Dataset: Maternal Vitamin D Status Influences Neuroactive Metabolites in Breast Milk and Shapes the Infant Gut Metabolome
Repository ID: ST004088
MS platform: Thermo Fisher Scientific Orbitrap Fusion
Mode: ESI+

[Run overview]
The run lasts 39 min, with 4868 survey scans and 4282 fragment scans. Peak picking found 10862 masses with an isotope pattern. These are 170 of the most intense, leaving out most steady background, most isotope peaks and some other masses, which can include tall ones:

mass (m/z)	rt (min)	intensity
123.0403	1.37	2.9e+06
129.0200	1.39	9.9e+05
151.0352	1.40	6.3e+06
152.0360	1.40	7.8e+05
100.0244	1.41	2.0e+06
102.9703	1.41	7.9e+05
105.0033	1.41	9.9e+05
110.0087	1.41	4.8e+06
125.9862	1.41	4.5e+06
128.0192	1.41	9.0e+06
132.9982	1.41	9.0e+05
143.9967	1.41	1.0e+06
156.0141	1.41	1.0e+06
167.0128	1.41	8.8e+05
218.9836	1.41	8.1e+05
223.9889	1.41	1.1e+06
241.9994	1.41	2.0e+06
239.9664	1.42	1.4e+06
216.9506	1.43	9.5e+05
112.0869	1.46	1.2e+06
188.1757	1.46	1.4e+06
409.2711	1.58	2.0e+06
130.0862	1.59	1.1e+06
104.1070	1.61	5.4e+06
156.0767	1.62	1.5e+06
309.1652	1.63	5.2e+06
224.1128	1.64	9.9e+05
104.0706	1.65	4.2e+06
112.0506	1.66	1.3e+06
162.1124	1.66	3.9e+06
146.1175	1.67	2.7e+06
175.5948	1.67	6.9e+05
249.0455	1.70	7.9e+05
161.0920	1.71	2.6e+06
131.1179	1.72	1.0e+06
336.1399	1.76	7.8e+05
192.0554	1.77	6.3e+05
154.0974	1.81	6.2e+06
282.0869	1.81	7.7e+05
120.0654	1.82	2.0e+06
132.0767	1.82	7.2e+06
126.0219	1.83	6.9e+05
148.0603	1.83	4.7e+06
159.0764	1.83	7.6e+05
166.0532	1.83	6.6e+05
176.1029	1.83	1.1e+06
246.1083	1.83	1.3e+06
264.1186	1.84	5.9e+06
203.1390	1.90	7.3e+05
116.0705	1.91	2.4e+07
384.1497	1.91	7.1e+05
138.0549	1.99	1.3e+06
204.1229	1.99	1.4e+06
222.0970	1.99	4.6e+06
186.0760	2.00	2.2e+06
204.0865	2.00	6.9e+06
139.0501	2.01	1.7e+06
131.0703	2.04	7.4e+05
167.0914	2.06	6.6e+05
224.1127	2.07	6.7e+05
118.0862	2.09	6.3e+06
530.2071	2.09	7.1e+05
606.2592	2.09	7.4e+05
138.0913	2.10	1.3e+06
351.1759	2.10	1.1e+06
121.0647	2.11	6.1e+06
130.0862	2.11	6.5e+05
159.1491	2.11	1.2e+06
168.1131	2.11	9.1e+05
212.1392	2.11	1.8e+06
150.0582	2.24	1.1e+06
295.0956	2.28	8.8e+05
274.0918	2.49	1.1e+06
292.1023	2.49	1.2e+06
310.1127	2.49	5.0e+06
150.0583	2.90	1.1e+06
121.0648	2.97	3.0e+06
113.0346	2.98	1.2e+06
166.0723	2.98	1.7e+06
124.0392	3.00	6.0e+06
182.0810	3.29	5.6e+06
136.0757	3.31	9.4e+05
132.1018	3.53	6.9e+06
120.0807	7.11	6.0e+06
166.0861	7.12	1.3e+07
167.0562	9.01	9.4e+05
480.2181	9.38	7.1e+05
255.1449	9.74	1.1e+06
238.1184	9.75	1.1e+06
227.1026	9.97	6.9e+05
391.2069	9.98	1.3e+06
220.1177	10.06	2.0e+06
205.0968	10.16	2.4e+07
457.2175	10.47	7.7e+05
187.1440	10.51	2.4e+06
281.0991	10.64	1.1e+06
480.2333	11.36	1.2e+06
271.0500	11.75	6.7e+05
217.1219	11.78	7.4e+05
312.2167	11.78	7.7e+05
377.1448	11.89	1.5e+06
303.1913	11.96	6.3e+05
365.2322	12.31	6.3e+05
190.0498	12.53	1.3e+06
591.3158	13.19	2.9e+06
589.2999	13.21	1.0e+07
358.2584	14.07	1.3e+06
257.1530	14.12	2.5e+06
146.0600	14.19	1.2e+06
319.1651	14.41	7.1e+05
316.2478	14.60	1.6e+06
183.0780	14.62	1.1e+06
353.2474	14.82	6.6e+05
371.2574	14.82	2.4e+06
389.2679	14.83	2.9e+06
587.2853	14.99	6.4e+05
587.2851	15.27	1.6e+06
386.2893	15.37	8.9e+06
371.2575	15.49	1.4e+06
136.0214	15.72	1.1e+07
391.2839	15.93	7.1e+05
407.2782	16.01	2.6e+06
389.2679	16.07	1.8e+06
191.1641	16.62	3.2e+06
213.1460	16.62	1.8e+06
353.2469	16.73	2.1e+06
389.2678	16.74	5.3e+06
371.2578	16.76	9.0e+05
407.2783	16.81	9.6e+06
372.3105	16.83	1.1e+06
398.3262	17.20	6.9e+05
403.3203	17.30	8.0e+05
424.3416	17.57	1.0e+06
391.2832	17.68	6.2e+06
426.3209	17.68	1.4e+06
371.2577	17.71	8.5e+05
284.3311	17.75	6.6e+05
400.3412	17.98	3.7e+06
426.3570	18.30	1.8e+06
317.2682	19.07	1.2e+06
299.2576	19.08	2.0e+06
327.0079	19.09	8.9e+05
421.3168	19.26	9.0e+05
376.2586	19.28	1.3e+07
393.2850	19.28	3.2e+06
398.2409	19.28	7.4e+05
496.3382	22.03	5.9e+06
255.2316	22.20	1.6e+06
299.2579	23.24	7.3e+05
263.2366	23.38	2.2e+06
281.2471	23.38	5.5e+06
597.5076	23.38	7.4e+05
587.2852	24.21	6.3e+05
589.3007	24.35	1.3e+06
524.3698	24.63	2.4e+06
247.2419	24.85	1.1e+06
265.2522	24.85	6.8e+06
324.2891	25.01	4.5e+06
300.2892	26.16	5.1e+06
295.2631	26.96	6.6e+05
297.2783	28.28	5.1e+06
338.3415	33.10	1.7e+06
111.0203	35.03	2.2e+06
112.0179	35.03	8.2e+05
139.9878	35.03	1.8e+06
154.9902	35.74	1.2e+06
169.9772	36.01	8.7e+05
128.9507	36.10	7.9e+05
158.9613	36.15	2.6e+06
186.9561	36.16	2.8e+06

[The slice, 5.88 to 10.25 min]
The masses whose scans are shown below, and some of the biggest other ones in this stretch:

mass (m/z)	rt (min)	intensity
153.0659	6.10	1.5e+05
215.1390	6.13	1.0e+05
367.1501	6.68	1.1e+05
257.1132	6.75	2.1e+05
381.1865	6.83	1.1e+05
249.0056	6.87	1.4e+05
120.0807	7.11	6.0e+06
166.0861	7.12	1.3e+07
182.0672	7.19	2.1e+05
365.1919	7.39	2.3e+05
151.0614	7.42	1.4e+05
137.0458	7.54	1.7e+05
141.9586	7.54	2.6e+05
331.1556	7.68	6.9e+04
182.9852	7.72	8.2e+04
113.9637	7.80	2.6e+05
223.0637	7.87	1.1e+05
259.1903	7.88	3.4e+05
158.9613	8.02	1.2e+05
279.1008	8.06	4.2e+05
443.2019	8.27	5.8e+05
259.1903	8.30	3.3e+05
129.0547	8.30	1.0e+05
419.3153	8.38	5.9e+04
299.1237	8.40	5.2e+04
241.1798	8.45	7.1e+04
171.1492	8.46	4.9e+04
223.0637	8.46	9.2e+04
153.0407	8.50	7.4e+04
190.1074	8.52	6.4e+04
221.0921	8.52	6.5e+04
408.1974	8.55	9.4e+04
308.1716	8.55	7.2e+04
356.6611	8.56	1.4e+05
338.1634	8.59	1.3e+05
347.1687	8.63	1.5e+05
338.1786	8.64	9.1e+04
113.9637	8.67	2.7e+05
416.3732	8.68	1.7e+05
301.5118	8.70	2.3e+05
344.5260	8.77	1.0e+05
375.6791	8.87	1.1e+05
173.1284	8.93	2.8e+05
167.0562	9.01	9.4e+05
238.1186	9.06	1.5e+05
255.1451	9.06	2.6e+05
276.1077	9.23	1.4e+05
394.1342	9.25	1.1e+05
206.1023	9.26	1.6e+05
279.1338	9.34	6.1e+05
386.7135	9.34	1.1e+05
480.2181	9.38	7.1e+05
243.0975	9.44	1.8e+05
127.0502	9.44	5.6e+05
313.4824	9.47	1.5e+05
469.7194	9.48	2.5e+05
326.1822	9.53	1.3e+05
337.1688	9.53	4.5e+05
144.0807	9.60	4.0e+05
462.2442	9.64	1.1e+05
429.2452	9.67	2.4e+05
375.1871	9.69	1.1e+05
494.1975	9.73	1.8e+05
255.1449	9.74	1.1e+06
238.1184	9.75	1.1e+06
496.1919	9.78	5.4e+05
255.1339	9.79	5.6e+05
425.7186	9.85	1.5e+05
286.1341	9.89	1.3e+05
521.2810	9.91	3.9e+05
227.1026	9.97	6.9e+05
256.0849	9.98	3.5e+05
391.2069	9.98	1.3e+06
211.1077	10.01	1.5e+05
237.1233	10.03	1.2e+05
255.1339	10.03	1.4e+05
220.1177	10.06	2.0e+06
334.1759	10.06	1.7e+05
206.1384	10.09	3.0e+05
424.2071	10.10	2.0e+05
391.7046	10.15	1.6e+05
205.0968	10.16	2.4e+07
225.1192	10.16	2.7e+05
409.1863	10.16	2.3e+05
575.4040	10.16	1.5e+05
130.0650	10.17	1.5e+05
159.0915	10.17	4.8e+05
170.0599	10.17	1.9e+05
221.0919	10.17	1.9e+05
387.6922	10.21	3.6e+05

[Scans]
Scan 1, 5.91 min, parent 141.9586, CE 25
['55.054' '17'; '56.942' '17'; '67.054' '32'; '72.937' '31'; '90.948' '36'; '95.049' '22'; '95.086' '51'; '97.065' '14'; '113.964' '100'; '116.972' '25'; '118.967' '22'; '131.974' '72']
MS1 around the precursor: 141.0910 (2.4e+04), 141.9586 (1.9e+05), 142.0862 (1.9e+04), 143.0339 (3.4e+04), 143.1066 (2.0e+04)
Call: Reads as inorganic or metal-containing ion. (p = 0.80)

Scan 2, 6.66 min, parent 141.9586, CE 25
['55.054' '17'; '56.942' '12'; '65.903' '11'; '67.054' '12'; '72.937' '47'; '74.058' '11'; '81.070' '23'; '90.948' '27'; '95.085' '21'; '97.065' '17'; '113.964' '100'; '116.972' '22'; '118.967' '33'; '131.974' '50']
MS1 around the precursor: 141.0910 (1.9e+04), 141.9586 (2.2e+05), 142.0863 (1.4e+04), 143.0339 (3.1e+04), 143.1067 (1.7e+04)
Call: Reads as inorganic or metal-containing ion. (p = 0.80)

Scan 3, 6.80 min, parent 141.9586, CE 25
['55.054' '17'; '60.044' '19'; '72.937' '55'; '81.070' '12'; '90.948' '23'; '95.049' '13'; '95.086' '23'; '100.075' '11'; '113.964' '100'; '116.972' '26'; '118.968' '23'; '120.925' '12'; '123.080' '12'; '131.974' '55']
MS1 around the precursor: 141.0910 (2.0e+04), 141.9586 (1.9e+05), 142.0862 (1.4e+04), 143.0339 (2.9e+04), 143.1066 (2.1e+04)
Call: Reads as inorganic or metal-containing ion. This scan alone may not settle the call. (p = 0.78)

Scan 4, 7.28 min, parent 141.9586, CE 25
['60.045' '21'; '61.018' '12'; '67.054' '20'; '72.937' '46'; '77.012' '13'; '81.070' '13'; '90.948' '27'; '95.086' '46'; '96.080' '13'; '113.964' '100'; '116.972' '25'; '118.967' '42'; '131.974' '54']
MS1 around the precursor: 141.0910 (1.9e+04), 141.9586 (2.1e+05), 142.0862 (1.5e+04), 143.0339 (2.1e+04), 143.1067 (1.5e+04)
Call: Reads as inorganic or metal-containing ion. (p = 0.80)

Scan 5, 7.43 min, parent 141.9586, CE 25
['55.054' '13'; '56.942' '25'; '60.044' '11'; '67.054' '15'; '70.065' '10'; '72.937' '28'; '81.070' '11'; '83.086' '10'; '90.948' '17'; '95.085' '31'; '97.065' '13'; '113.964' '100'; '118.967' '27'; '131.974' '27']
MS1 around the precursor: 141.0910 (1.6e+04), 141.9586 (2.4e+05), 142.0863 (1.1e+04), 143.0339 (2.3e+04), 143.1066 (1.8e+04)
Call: Reads as inorganic or metal-containing ion. (p = 0.80)

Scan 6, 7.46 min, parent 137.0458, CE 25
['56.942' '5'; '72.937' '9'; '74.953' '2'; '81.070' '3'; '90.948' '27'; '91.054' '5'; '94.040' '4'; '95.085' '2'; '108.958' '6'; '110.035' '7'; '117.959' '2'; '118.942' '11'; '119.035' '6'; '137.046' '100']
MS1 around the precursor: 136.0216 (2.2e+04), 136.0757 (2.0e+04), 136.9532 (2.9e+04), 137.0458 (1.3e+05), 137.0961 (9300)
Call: Tentative composition C5H5N4O+.

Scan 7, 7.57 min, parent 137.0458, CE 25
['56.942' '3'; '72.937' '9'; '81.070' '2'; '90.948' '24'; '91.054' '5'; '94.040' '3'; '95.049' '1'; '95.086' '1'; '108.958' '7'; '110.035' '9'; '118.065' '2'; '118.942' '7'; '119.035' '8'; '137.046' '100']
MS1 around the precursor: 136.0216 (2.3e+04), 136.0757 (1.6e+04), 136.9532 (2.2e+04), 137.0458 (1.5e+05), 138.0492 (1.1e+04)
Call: Tentative composition C5H5N4O+.

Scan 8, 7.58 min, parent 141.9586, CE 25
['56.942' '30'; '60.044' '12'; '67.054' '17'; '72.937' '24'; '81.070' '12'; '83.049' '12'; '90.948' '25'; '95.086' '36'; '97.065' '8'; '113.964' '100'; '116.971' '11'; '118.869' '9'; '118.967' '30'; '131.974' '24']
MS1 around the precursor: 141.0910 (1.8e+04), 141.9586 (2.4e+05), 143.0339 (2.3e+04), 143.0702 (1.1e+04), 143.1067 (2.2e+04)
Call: Reads as inorganic or metal-containing ion. (p = 0.80)

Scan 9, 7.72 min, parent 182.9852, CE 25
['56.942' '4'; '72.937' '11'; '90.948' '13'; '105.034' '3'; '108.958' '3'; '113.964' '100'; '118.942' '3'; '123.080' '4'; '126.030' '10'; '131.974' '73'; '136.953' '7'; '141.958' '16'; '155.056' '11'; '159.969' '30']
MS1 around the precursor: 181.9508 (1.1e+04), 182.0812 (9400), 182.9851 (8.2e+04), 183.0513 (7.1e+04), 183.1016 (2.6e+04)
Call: Reads as inorganic or metal-containing ion. (p = 0.80) The spectrum may be mixed.

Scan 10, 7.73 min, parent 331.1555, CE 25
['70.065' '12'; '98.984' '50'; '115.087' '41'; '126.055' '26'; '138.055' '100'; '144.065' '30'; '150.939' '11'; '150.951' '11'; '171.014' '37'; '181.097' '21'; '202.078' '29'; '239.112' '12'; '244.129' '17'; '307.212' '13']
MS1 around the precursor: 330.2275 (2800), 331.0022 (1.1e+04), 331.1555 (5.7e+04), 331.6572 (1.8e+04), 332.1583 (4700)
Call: Fragments with one fitting formula: 126.055 C6H8NO2+, 115.087 C5H11N2O+, 70.065 C4H8N+.

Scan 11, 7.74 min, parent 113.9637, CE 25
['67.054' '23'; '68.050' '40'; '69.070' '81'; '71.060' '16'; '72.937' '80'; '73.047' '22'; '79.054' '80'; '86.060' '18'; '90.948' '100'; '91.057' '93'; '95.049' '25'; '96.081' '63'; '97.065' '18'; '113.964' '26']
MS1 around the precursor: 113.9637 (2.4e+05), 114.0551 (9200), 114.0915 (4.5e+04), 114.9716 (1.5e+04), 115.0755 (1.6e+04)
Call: Unassigned.

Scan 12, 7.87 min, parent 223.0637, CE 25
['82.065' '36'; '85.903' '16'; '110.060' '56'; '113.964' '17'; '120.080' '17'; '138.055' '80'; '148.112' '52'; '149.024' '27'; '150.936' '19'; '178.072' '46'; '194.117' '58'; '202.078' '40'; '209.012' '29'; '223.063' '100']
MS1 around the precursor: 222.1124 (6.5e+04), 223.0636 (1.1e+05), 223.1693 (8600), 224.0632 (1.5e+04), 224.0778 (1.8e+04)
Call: Fragments with one fitting formula: 120.080 C8H10N+, 110.060 C6H8NO+, 82.065 C5H8N+. Commonly read as 120.080 (phenylalanine immonium), though other structures fit.

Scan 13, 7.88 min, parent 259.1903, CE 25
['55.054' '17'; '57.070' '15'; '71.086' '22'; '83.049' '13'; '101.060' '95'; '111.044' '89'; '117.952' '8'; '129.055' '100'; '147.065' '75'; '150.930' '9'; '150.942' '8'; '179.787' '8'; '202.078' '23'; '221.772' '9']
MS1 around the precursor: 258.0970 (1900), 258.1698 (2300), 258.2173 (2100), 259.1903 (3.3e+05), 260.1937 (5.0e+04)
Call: [M+H]+ of C14H26O4; probably Mono(2-ethylhexyl) adipate, CCCCC(CC)COC(=O)CCCCC(=O)O or a near isomer. (p = 0.81). Class: Fatty Acyls.
Peaks: 55.054 = C4H7+; 57.070 = C4H9+; 71.086 = C5H11+; 83.049 = C5H7O+; 101.060 = C5H9O2+; 111.044 = C6H7O2+; 129.055 = C6H9O3+; 147.065 = C6H11O4+
Candidates for C14H26O4 [M+H]+, with the chance of each: Mono(2-ethylhexyl) adipate, CCCCC(CC)COC(=O)CCCCC(=O)O 20%; Diisobutyl adipate, CC(C)COC(=O)CCCCC(=O)OCC(C)C 4%; none of these 76%

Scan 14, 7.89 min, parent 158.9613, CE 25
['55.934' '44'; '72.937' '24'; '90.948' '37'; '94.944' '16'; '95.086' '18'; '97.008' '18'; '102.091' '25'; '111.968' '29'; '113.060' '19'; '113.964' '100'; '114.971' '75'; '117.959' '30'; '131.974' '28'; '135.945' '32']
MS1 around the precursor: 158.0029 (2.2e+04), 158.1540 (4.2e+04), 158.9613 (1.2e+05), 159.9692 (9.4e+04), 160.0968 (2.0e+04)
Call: Reads as salt cluster ion. (p = 0.80)

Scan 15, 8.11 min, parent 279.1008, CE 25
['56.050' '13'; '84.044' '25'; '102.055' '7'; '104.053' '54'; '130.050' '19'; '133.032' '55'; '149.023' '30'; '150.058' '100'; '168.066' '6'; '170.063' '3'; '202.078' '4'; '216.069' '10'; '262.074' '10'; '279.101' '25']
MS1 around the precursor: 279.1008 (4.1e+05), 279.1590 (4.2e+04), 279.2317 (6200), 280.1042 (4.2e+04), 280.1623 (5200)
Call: gamma-Glutamylmethionine, C10H18N2O5S, [M+H]+, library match (level 2). SMILES C(=O)(O)C(N)CCC(=O)NC(CCSC)C(=O)O. Belongs to Carboxylic acids and derivatives.
Peaks: 56.050 = C3H6N+; 84.044 = C4H6NO+; 102.055 = C4H8NO2+ (piece *CCC(N)C(=O)O); 104.053 = C4H10NS+; 130.050 = C5H8NO3+ (piece *C(=O)CCC(N)C(=O)O); 133.032 = C5H9O2S+ (piece *C(CCSC)C(=O)O); 150.058 = C5H12NO2S+ (piece *NC(CCSC)C(=O)O); 168.066 = C8H10NO3+; 170.063 = C8H12NOS+; 216.069 = C9H14NO3S+ (CH5NO2 lost); 262.074 = C10H16NO5S+ (NH3 lost); 279.101 = precursor

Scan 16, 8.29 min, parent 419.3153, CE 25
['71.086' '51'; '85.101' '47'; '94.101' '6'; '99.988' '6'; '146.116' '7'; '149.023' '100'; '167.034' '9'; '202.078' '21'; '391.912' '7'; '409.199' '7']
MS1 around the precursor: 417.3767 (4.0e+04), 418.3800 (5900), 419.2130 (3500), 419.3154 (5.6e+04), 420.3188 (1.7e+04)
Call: [M+H]+ of C26H42O4; probably Diisononyl phthalate, CC(C)CCCCCCOC(=O)c1ccccc1C(=O)OCCCCCCC(C)C or a near isomer. (p = 0.82). Class: Benzene and substituted derivatives.
Peaks: 71.086 = C5H11+; 85.101 = C6H13+; 149.023 = C8H5O3+; 167.034 = C8H7O4+
Candidates for C26H42O4 [M+H]+, with the chance of each: Diisononyl phthalate, CC(C)CCCCCCOC(=O)c1ccccc1C(=O)OCCCCCCC(C)C 21%; Bis(3,5,5-trimethylhexyl) phthalate, CC(CCOC(=O)c1ccccc1C(=O)OCCC(C)CC(C)(C)C)CC(C)(C)C 9%; bis(2,4-dimethylheptyl) benzene-1,2-dicarboxylate, CCCC(C)CC(C)COC(=O)c1ccccc1C(=O)OCC(C)CC(C)CCC 5%; Dinonyl phthalate, CCCCCCCCCOC(=O)c1ccccc1C(=O)OCCCCCCCCC 4%; none of these 61%

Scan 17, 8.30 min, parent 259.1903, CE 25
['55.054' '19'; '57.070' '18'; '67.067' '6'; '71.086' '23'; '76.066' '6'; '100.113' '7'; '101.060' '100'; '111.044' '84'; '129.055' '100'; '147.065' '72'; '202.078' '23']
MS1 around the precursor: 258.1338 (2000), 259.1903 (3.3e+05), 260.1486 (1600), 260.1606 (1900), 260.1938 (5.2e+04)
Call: [M+H]+ of C14H26O4; probably Mono(2-ethylhexyl) adipate, CCCCC(CC)COC(=O)CCCCC(=O)O or a near isomer. (p = 0.82). Class: Fatty Acyls.
Peaks: 55.054 = C4H7+; 57.070 = C4H9+; 71.086 = C5H11+; 101.060 = C5H9O2+; 111.044 = C6H7O2+; 129.055 = C6H9O3+; 147.065 = C6H11O4+
Candidates for C14H26O4 [M+H]+, with the chance of each: Mono(2-ethylhexyl) adipate, CCCCC(CC)COC(=O)CCCCC(=O)O 20%; Diisobutyl adipate, CC(C)COC(=O)CCCCC(=O)OCC(C)C 4%; none of these 76%

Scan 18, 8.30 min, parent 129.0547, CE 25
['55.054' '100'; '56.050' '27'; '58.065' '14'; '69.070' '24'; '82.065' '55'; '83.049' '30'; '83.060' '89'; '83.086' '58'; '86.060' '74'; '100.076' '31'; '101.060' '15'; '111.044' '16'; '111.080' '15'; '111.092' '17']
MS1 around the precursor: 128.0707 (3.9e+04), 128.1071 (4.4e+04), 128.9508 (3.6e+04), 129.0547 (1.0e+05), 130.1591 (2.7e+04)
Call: Losses from the precursor: H2O to 111.044, CO to 101.060, CH2O2 to 83.049, C2H2O3 to 55.054. Fragments with one fitting formula: 111.044 C6H7O2+, 101.060 C5H9O2+, 83.060 C4H7N2+, 83.049 C5H7O+, 69.070 C5H9+, 56.050 C3H6N+, 55.054 C4H7+.

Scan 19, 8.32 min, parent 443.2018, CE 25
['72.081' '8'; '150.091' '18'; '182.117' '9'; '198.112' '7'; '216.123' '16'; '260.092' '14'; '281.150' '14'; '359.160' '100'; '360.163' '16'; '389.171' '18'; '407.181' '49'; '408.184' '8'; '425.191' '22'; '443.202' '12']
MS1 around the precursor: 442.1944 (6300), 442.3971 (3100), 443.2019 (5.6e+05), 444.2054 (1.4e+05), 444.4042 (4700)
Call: Tentative composition C20H31N2O9+. (p = 0.53).
Peaks: 72.081 = C4H10N+; 150.091 = C9H12NO+; 182.117 = C10H16NO2+; 198.112 = C10H16NO3+; 216.123 = C10H18NO4+; 281.150 = C14H21N2O4+; 359.160 = C19H23N2O5+; 389.171 = C20H25N2O6+ (3 H2O lost); 407.181 = C20H27N2O7+ (2 H2O lost); 425.191 = C20H29N2O8+ (H2O lost); 443.202 = precursor

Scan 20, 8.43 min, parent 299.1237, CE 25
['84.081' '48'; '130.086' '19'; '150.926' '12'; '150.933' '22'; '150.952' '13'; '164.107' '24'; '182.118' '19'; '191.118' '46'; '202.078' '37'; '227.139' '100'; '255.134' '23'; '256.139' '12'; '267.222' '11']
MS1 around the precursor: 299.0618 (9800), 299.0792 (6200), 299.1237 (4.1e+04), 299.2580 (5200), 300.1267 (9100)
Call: Tentative formulas, best first: C13H19N2O6+ 0.66. The first would be C13H18N2O6 as [M+H]+. Assuming C13H19N2O6+: assigned product ions: 255.134 C12H19N2O4+, 227.139 C11H19N2O3+, 191.118 C11H15N2O+, 182.118 C10H16NO2+, 164.107 C10H14NO+, 130.086 C6H12NO2+, 84.081 C5H10N+. Losses from the precursor: CO2 to 255.134.

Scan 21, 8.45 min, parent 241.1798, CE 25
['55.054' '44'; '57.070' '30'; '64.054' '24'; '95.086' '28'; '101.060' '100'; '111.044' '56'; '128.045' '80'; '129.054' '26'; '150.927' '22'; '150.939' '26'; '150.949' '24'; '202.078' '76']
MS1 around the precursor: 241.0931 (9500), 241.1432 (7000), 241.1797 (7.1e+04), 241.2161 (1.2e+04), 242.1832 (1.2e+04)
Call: Tentative composition C14H25O3+. (p = 0.71).
Peaks: 55.054 = C4H7+; 57.070 = C4H9+; 95.086 = C7H11+; 101.060 = C5H9O2+; 111.044 = C6H7O2+; 129.054 = C6H9O3+

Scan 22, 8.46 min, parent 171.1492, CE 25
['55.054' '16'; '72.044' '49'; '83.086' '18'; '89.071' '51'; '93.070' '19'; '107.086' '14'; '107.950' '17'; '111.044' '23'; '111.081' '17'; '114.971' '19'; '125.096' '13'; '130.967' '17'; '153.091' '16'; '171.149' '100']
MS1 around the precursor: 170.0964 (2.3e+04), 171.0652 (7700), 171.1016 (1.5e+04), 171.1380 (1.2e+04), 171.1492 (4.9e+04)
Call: Tentative composition C9H19N2O+. (p = 0.80).
Peaks: 55.054 = C4H7+; 72.044 = C3H6NO+ (C6H13N lost); 83.086 = C6H11+ (C3H8N2O lost); 89.071 = C3H9N2O+ (C6H10 lost); 93.070 = C7H9+; 107.086 = C8H11+; 111.081 = C7H11O+ (C2H8N2 lost); 125.096 = C8H13O+ (CH6N2 lost); 171.149 = precursor

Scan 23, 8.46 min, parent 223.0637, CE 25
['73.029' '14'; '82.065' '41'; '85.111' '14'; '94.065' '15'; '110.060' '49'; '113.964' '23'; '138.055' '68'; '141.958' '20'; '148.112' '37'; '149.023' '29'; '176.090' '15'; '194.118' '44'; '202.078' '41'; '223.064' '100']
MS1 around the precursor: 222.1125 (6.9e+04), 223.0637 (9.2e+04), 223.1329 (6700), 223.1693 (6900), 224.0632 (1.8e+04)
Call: Fragments with one fitting formula: 110.060 C6H8NO+, 94.065 C6H8N+, 82.065 C5H8N+, 73.029 C3H5O2+.

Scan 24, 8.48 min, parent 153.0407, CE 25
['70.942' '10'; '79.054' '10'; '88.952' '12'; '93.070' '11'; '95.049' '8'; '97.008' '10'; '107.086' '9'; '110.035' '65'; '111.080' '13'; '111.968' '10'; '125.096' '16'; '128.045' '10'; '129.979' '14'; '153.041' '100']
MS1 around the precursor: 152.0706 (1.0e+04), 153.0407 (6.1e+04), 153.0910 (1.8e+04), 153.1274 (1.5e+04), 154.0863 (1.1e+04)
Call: Tentative composition C5H5N4O2+.

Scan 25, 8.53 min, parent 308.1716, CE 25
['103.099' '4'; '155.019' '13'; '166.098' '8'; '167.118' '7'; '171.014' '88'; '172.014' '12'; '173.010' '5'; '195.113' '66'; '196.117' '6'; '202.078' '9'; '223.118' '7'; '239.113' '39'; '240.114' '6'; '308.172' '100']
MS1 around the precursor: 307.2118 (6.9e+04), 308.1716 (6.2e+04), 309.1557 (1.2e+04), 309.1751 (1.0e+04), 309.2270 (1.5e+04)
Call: Fragments with one fitting formula: 167.118 C9H15N2O+, 166.098 C8H12N3O+.

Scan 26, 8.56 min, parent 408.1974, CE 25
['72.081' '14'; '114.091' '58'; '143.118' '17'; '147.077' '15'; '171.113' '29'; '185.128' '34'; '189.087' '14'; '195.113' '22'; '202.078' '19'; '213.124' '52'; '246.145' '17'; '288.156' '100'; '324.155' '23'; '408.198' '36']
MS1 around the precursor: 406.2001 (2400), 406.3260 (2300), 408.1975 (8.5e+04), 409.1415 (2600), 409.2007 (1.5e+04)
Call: C16H30N3O9+; most likely C16H29N3O9 as [M+H]+. No structure assigned. (p = 0.88).
Peaks: 72.081 = C4H10N+; 114.091 = C6H12NO+; 143.118 = C7H15N2O+; 147.077 = C5H11N2O3+; 171.113 = C8H15N2O2+; 185.128 = C9H17N2O2+; 189.087 = C7H13N2O4+; 195.113 = C10H15N2O2+; 213.124 = C10H17N2O3+; 246.145 = C10H20N3O4+; 288.156 = C12H22N3O5+; 324.155 = C15H22N3O5+; 408.198 = precursor

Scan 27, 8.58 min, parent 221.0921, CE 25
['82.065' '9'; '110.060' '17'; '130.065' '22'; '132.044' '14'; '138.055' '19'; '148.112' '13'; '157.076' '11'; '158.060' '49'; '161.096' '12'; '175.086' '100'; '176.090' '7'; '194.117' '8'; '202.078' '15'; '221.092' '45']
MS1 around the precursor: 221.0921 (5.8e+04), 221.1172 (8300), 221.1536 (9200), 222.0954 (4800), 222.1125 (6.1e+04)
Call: C11H13N2O3+; most likely C11H12N2O3 as [M+H]+. No structure assigned. (p = 0.91).
Peaks: 82.065 = C5H8N+; 110.060 = C6H8NO+; 130.065 = C9H8N+ (C2H5NO3 lost); 132.044 = C8H6NO+ (C3H7NO2 lost); 138.055 = C7H8NO2+ (C4H5NO lost); 157.076 = C10H9N2+ (CH2O2 + H2O lost); 158.060 = C10H8NO+ (CH5NO2 lost); 175.086 = C10H11N2O+ (CH2O2 lost); 221.092 = precursor
Candidates for C11H12N2O3 [M+H]+, with the chance of each: Oxindolylalanine, NC(CC1C(=O)Nc2ccccc21)C(=O)O 36%; O=C(O)C1CC2c3ccccc3NOC2N1 4%; 2-(3-amino-2-oxo-3,4-dihydro-1H-quinolin-4-yl)acetic acid, NC1C(=O)Nc2ccccc2C1CC(=O)O 4%; O=C(O)C1CC2(O)c3ccccc3NC2N1 3%; none of these 53%

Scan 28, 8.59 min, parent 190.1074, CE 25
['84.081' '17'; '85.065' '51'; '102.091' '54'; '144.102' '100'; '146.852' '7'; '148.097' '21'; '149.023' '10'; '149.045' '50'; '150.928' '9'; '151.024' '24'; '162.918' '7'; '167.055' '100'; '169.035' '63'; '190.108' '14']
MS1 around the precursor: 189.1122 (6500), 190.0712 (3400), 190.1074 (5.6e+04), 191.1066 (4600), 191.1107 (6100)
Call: Ion formula C8H16NO4+; adduct and structure open. (p = 0.91).
Peaks: 84.081 = C5H10N+; 85.065 = C5H9O+; 102.091 = C5H12NO+ (C3H4O3 lost); 144.102 = C7H14NO2+ (CH2O2 lost); 148.097 = C6H14NO3+ (C2H2O lost); 190.108 = precursor

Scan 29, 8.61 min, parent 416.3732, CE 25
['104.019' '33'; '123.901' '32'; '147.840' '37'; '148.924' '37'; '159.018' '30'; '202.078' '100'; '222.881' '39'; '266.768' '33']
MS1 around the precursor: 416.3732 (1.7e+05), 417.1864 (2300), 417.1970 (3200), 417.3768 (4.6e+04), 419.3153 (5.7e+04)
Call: Tentative composition C24H50NO4+. Much of the strong signal is not assigned to this ion.

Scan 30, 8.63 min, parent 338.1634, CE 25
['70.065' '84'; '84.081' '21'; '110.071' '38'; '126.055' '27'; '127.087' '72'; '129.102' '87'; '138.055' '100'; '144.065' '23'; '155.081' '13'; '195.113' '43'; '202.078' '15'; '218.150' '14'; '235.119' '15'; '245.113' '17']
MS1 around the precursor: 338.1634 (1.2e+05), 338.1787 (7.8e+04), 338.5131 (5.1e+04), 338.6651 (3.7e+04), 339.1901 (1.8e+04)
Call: Fragments with one fitting formula: 155.081 C7H11N2O2+, 144.065 C6H10NO3+, 138.055 C7H8NO2+, 129.102 C6H13N2O+, 127.087 C6H11N2O+, 126.055 C6H8NO2+, 110.071 C5H8N3+, 84.081 C5H10N+, 70.065 C4H8N+. Commonly read as 110.071 (histidine immonium), 84.081 (lysine or pipecolate immonium), 70.065 (proline immonium), though other structures fit. The spectrum may be mixed.

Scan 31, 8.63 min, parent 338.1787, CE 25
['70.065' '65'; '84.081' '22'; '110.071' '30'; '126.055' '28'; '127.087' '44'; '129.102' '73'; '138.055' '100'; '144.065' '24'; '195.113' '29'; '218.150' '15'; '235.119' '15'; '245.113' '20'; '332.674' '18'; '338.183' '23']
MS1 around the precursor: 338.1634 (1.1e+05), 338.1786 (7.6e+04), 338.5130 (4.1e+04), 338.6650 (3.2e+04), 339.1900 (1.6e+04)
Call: Fragments with one fitting formula: 144.065 C6H10NO3+, 138.055 C7H8NO2+, 129.102 C6H13N2O+, 127.087 C6H11N2O+, 126.055 C6H8NO2+, 110.071 C5H8N3+, 84.081 C5H10N+, 70.065 C4H8N+. Commonly read as 110.071 (histidine immonium), 84.081 (lysine or pipecolate immonium), 70.065 (proline immonium), though other structures fit. The spectrum may be mixed.

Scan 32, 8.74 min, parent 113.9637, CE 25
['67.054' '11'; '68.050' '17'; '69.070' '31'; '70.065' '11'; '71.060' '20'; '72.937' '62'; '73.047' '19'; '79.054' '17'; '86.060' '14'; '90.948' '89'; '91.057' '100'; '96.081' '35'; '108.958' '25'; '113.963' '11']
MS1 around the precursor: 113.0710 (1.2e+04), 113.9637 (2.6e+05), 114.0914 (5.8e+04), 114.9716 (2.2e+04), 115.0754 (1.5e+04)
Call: Not annotated.

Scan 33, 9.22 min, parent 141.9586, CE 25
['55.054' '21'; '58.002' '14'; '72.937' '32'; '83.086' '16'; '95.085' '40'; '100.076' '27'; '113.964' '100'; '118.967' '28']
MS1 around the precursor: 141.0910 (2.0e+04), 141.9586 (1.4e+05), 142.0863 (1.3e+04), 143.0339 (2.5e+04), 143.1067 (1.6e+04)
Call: Reads as inorganic or metal-containing ion. This scan alone may not settle the call. (p = 0.78)

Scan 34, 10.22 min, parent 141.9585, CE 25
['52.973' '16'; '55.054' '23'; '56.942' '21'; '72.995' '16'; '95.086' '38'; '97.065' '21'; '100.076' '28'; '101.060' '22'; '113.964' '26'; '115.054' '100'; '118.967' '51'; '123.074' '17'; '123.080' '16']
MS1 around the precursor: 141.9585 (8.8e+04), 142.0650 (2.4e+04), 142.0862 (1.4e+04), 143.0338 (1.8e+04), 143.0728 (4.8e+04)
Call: Reads as inorganic or metal-containing ion. This scan alone may not settle the call. (p = 0.78)

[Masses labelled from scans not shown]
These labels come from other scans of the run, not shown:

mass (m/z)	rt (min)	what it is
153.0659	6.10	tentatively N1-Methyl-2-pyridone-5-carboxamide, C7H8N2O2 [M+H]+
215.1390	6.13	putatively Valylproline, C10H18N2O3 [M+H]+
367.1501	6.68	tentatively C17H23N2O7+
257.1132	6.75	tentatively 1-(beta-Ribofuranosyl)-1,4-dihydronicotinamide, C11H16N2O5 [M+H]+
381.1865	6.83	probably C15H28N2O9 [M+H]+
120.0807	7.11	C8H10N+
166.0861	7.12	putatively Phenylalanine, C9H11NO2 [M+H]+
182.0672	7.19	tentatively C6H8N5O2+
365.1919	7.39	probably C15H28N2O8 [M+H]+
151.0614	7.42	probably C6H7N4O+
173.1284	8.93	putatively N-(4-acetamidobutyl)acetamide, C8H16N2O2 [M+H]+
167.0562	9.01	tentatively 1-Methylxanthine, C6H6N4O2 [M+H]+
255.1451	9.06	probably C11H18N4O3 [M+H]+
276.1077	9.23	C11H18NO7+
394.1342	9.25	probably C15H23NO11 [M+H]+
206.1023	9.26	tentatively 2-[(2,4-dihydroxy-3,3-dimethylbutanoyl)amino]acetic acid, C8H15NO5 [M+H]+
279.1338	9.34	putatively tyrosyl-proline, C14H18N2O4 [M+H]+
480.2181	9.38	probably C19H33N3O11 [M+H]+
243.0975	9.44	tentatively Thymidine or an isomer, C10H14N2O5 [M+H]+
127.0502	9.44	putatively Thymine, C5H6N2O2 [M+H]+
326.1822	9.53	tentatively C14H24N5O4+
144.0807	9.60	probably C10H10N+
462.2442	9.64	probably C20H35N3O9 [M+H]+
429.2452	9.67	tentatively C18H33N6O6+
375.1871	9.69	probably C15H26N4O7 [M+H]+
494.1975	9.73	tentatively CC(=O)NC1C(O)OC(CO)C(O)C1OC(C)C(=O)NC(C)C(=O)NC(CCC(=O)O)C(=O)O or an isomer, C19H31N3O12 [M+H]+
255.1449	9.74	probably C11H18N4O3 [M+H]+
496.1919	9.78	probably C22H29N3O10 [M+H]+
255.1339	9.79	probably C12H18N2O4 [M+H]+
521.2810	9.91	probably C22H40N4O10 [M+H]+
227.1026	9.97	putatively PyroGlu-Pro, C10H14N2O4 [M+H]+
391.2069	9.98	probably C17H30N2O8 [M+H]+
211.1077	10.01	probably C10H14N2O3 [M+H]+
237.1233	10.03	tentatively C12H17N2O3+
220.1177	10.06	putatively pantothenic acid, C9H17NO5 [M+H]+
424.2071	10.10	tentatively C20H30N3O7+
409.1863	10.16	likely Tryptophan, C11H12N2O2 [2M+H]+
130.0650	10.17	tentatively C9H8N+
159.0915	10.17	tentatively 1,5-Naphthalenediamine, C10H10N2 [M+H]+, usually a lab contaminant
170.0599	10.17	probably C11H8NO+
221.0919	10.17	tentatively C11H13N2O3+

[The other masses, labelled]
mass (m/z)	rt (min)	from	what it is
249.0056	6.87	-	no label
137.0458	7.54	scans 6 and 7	tentatively C5H5N4O+
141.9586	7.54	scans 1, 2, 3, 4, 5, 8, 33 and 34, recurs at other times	probably an inorganic or metal-containing ion (perhaps background, or a peak's tail)
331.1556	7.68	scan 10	no label
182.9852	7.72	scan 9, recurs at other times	probably an inorganic or metal-containing ion (perhaps background, or a peak's tail)
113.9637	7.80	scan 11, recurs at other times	no label (perhaps background, or a peak's tail)
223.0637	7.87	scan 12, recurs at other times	no label (perhaps background, or a peak's tail)
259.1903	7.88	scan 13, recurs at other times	likely Mono(2-ethylhexyl) adipate or an isomer, C14H26O4 [M+H]+, usually a lab contaminant (perhaps background, or a peak's tail)
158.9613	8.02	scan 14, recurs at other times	probably a salt cluster ion (perhaps background, or a peak's tail)
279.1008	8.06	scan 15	putatively gamma-Glutamylmethionine, C10H18N2O5S [M+H]+
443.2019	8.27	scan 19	tentatively C20H31N2O9+
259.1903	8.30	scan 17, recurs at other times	likely Mono(2-ethylhexyl) adipate or an isomer, C14H26O4 [M+H]+, usually a lab contaminant (perhaps background, or a peak's tail)
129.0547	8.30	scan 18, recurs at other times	no label (perhaps background, or a peak's tail)
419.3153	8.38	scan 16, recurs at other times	likely Diisononyl phthalate or an isomer, C26H42O4 [M+H]+, usually a lab contaminant (perhaps background, or a peak's tail)
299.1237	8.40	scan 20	no label
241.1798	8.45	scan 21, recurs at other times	tentatively C14H25O3+ (perhaps background, or a peak's tail)
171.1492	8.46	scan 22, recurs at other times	tentatively C9H19N2O+ (perhaps background, or a peak's tail)
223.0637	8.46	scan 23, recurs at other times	no label (perhaps background, or a peak's tail)
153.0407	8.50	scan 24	tentatively C5H5N4O2+
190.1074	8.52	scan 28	C8H16NO4+
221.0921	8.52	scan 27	probably C11H12N2O3 [M+H]+
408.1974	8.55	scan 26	probably C16H29N3O9 [M+H]+
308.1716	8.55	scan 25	no label
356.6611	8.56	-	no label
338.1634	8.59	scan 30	no label
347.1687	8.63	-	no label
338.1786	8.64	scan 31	no label
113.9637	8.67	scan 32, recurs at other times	no label (perhaps background, or a peak's tail)
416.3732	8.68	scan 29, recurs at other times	tentatively C24H50NO4+ (the spectrum may be mixed) (perhaps background, or a peak's tail)
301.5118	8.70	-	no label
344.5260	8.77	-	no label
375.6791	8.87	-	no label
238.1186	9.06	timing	probably [M+H-NH3]+ of the molecule that gives 255.1451 (C11H18N4O3)
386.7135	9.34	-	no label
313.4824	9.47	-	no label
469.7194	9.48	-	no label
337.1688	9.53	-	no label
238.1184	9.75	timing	probably [M+H-NH3]+ of the molecule that gives 255.1449 (C11H18N4O3)
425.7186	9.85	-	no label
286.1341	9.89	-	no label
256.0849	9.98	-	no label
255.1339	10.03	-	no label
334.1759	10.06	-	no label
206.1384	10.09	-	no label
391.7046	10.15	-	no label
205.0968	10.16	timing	probably [M+H]+ of the molecule that gives 409.1863 (likely Tryptophan)
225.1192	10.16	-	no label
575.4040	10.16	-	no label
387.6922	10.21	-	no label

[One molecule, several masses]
- At 9.06 min, 2 masses probably come from one molecule, C11H18N4O3: 255.1451 [M+H]+ and 238.1186 [M+H-NH3]+.
- At 9.74 min, 2 masses probably come from one molecule, C11H18N4O3: 255.1449 [M+H]+ and 238.1184 [M+H-NH3]+.
- At 10.16 min, 2 masses probably come from one molecule, likely Tryptophan (C11H12N2O2): 409.1863 [2M+H]+ and 205.0968 [M+H]+.